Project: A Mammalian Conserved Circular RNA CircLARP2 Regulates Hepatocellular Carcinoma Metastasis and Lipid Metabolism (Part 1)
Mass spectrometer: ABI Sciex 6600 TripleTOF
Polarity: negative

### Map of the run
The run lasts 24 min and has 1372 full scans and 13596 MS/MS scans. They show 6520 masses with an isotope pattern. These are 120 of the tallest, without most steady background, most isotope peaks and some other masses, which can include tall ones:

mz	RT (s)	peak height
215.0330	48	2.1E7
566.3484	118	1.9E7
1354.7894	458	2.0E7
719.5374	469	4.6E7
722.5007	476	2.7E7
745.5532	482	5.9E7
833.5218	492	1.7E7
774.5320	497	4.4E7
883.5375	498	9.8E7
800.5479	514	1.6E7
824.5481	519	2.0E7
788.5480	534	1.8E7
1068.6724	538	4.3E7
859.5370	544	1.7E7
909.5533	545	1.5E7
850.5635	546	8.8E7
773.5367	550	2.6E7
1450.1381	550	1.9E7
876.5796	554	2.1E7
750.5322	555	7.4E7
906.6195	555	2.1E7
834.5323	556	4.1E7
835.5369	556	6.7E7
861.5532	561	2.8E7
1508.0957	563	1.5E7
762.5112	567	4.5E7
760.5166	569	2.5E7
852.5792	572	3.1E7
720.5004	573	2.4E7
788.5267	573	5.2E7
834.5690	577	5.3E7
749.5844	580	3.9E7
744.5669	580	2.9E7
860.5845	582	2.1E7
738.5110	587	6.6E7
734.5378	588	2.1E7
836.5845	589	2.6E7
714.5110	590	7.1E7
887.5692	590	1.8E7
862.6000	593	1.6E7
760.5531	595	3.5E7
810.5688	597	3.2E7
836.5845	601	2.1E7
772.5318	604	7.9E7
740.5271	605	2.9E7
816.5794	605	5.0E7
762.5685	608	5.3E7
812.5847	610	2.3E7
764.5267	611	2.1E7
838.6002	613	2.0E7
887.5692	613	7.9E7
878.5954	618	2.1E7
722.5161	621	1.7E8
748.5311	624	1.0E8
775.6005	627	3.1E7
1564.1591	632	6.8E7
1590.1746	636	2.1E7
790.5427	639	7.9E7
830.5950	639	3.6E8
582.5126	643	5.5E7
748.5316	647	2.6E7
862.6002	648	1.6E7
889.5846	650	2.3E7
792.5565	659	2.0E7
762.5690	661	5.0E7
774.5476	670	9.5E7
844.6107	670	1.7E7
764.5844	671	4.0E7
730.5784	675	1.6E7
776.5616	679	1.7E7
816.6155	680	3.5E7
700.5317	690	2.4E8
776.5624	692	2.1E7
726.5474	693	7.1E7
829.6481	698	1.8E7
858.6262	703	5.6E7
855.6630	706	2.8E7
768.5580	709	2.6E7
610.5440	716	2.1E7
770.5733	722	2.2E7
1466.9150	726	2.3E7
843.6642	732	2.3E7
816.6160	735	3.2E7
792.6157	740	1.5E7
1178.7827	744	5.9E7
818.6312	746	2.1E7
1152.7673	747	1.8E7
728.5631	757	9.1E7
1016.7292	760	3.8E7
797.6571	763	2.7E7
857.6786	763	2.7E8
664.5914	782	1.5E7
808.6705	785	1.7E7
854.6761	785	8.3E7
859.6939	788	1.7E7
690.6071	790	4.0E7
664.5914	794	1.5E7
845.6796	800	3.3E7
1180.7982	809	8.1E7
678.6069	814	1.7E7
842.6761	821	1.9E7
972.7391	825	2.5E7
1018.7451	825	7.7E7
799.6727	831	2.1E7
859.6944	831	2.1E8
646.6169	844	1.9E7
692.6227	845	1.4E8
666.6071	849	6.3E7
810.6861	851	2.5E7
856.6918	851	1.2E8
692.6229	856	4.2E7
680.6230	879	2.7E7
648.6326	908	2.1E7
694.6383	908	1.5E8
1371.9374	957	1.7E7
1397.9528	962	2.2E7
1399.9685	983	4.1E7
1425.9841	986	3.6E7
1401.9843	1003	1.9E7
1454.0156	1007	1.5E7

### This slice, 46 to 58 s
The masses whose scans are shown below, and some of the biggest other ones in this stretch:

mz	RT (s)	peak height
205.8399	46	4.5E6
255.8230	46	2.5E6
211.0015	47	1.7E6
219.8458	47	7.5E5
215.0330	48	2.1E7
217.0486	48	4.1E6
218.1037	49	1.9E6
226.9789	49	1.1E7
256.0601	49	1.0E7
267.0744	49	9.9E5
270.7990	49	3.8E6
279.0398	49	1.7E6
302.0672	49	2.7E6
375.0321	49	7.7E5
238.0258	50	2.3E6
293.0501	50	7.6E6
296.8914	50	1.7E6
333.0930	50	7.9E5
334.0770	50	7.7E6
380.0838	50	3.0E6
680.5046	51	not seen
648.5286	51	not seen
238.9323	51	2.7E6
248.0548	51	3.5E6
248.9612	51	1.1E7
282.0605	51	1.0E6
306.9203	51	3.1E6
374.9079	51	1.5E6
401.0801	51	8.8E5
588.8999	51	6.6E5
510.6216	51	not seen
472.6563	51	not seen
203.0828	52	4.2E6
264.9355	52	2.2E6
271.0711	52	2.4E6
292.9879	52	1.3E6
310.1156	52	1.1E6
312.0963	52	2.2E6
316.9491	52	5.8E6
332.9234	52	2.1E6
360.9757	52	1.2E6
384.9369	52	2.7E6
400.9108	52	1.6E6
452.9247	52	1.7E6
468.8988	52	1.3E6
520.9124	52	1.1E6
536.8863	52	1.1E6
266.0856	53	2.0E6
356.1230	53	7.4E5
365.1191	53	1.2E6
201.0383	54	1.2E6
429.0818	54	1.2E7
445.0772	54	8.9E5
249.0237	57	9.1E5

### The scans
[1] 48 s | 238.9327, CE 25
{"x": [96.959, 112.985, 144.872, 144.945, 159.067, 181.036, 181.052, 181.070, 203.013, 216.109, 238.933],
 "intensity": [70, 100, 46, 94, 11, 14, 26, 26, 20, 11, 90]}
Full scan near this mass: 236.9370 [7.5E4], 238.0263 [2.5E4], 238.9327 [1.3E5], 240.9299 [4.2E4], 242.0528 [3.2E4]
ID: Likely inorganic or metal-containing ion.

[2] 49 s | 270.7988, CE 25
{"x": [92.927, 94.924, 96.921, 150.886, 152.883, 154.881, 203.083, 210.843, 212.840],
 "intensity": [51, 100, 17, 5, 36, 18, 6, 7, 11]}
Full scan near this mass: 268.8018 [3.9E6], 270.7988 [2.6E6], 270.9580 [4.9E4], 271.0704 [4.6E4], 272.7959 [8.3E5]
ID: Likely inorganic or metal-containing ion.

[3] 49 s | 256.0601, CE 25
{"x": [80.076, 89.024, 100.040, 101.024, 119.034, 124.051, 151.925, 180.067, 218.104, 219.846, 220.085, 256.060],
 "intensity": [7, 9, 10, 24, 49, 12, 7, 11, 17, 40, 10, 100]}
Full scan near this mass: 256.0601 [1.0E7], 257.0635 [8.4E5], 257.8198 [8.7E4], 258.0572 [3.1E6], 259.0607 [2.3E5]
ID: The ion is C8H15ClNO6-. This scan alone may not settle the call.

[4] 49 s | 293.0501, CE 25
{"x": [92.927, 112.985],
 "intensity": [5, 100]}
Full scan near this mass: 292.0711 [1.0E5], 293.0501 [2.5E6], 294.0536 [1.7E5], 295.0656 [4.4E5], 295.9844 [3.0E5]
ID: Likely inorganic or metal-containing ion.

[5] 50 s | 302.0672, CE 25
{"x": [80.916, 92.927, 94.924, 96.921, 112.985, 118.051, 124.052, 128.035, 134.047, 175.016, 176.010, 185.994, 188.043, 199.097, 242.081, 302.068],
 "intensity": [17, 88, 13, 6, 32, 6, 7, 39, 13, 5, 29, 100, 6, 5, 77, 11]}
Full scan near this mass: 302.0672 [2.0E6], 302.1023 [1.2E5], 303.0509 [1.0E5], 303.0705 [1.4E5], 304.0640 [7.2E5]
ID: Ion formula probably C9H17ClNO8-. This ion alone may not settle the call.

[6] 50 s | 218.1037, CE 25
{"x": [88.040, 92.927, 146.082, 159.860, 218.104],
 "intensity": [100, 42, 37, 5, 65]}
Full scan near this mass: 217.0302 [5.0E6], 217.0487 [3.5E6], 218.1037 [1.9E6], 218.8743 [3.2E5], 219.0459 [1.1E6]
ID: [M-H]- of C9H17NO5, probably pantothenic acid, CC(C)(CO)C(O)C(=O)NCCC(=O)O.

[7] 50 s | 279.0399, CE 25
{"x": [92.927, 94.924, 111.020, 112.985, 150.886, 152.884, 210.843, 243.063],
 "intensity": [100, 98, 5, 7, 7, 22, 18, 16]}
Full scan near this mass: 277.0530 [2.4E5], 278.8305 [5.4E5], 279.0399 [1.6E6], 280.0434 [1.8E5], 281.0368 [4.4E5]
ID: Likely inorganic or metal-containing ion.

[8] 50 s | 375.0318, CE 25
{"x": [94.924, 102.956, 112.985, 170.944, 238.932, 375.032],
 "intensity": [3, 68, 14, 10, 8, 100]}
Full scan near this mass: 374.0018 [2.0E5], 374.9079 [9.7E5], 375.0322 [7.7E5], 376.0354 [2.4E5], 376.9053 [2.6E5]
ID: Likely inorganic or metal-containing ion. The spectrum may be mixed.

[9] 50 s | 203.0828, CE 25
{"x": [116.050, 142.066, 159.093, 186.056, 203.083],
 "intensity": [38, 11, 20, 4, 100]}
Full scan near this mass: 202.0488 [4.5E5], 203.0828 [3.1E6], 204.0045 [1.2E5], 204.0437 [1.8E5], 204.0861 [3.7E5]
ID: Best structure, with high confidence: Tryptophan, NC(Cc1c[nH]c2ccccc12)C(=O)O (C11H12N2O2, [M-H]-). Likely class: Indoles and derivatives.
Chance of each structure for C11H12N2O2 [M-H]-:
0.97 Tryptophan, NC(Cc1c[nH]c2ccccc12)C(=O)O
0.03 not listed
Peaks:
m/z 116.050 C8H6N- from *c1c[nH]c2ccccc12
m/z 142.066 C10H8N- loss of CH3NO2
m/z 159.093 C10H11N2- loss of CO2
m/z 186.056 C11H8NO2- loss of NH3
m/z 203.083 precursor

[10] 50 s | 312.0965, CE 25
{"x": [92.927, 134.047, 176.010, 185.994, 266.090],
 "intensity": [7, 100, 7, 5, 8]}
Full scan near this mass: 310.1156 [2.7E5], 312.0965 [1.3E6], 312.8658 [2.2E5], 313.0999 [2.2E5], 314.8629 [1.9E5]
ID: The ion is C11H14N5O6-. Likely class: Purine nucleosides.
Peaks:
m/z 266.090 C10H12N5O4- loss of CH2O2

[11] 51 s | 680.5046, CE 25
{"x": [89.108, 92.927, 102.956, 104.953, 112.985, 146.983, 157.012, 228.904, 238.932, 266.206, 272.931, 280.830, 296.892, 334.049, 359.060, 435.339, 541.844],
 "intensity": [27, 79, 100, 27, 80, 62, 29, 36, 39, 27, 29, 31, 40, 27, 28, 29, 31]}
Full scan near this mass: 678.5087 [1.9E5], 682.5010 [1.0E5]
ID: Likely inorganic or metal-containing ion.

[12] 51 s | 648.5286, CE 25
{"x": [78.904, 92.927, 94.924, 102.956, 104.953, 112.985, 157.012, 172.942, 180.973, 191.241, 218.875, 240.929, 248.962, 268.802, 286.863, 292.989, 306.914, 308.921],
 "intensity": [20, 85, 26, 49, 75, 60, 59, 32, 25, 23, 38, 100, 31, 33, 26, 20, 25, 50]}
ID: Likely inorganic or metal-containing ion.

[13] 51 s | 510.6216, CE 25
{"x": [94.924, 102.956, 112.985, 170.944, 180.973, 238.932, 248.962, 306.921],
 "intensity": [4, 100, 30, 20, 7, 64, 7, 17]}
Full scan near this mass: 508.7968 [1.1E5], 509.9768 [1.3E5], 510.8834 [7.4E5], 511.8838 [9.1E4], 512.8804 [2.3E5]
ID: Likely inorganic or metal-containing ion.

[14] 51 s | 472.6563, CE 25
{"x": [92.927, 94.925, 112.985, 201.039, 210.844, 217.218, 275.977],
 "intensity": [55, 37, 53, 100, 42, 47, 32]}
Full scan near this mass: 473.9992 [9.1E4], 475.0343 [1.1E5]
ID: Likely inorganic or metal-containing ion.

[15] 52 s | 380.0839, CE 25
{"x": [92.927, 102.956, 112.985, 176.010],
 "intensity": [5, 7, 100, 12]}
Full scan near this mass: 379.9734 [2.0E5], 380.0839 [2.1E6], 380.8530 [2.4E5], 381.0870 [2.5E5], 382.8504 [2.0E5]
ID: Appears at about the same time as scan 5, and together they fit one molecule, C9H17NO8, as [M+Cl]- there and [M+CF3COO]- here. From this scan alone: The ion is C12H15N5NaO8-. This ion alone may not settle the call.

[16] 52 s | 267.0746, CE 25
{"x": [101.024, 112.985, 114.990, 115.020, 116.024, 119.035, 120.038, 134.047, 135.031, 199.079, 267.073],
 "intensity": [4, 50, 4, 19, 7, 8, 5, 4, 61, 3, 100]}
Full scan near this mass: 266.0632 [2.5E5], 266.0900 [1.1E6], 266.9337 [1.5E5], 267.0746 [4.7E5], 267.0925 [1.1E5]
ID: Precursor loses C5H8O4 to 135.031.

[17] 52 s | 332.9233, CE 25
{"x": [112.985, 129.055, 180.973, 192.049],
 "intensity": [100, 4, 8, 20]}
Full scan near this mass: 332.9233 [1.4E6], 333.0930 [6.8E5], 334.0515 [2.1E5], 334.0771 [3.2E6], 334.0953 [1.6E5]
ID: Likely inorganic or metal-containing ion.

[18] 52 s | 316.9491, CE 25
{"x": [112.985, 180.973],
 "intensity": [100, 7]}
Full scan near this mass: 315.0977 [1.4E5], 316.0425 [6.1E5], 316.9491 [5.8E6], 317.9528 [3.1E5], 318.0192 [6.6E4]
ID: Probably not a sample metabolite as such: salt cluster ion, C5HO6F6Na2-.

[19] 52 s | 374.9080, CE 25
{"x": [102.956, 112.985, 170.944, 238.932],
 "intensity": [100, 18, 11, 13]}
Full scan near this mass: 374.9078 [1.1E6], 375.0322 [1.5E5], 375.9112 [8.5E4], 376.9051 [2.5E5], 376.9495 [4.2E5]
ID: Probably not a sample metabolite as such: salt cluster ion, C5H5O10ClNa5-.

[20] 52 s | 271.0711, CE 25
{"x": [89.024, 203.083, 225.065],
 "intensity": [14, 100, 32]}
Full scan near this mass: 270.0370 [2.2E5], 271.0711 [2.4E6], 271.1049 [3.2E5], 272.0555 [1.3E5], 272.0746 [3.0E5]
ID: Elutes with scan 9, and together they fit one molecule, C11H12N2O2, as [M-H]- there and [M-H+HCOONa]- here. The ion is then C12H12N2NaO4-.
Peaks:
m/z 203.083 C11H11N2O2- loss of CHNaO2
m/z 225.065 C11H10N2NaO2- loss of CH2O2

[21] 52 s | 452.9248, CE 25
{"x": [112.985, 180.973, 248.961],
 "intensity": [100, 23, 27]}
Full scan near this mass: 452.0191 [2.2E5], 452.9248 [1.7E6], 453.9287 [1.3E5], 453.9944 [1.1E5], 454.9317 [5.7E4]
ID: Likely inorganic or metal-containing ion.

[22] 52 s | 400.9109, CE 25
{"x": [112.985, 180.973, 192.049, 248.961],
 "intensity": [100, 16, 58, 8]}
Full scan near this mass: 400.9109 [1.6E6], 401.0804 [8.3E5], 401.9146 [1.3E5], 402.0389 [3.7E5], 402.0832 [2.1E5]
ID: Probably not a sample metabolite as such: salt cluster ion, C6O6F9NaK-.

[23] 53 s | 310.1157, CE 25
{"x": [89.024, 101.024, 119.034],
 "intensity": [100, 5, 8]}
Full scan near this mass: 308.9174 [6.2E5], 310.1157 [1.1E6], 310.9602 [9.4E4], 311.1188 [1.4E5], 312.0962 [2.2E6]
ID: Ion formula probably C11H20NO9-.

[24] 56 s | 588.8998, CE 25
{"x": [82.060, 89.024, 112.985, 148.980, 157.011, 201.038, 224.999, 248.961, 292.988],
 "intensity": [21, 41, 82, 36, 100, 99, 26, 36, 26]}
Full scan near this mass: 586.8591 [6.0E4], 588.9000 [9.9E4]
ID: Likely inorganic or metal-containing ion. This scan alone may not settle the call.

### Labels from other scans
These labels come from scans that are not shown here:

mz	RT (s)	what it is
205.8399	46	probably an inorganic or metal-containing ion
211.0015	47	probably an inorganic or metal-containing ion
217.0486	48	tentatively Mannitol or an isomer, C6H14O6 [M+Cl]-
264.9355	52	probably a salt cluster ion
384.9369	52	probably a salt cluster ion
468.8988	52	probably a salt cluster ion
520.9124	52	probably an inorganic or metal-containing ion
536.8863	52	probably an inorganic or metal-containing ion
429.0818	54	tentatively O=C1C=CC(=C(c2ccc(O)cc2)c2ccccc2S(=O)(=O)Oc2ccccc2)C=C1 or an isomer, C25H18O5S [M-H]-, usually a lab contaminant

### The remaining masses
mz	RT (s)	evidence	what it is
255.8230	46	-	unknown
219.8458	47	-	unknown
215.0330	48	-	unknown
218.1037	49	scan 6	likely pantothenic acid, C9H17NO5 [M-H]-
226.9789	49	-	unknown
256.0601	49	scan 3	probably C8H15ClNO6-
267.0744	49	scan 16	unknown
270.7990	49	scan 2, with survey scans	probably an isotope peak of 268.8019
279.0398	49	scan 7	probably an inorganic or metal-containing ion
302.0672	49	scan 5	tentatively C9H17ClNO8-, which with 334.0770 fits [M+Cl]- of C9H17NO8
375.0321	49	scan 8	probably an inorganic or metal-containing ion
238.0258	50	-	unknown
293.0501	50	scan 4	probably an inorganic or metal-containing ion
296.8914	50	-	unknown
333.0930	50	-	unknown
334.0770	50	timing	probably [M-H+HCOONa]- of the molecule that gives 302.0672 (tentatively C9H17NO8)
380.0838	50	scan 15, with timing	probably C12H15N5NaO8-, though it may just be [M+CF3COO]- of the molecule that gives 302.0672 (tentatively C9H17NO8)
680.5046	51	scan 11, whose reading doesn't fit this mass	unknown
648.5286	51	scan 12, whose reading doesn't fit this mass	unknown
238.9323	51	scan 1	probably an inorganic or metal-containing ion
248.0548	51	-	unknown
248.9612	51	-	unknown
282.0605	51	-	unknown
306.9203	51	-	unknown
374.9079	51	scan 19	probably a salt cluster ion
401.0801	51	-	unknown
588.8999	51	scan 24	probably an inorganic or metal-containing ion
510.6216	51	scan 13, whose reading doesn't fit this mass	unknown
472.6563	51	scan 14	probably an inorganic or metal-containing ion (not in the survey scan, so doubtful)
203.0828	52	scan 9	Tryptophan, C11H12N2O2 [M-H]-
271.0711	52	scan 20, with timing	probably [M-H+HCOONa]- of the molecule that gives 203.0828 (Tryptophan)
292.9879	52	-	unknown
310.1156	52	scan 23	tentatively C11H20NO9-
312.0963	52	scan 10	C11H14N5O6-
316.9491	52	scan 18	probably a salt cluster ion
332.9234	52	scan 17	probably an inorganic or metal-containing ion
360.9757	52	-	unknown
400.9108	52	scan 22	probably a salt cluster ion
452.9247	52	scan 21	probably an inorganic or metal-containing ion
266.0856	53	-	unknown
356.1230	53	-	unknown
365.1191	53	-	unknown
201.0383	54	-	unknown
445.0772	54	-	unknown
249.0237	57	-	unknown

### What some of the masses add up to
- At 49 s, 2 masses probably come from one molecule, C9H17NO8: 302.0672 [M+Cl]- and 334.0770 [M-H+HCOONa]-.
- At 52 s, 2 masses probably come from one molecule, Tryptophan (C11H12N2O2): 203.0828 [M-H]- and 271.0711 [M-H+HCOONa]-.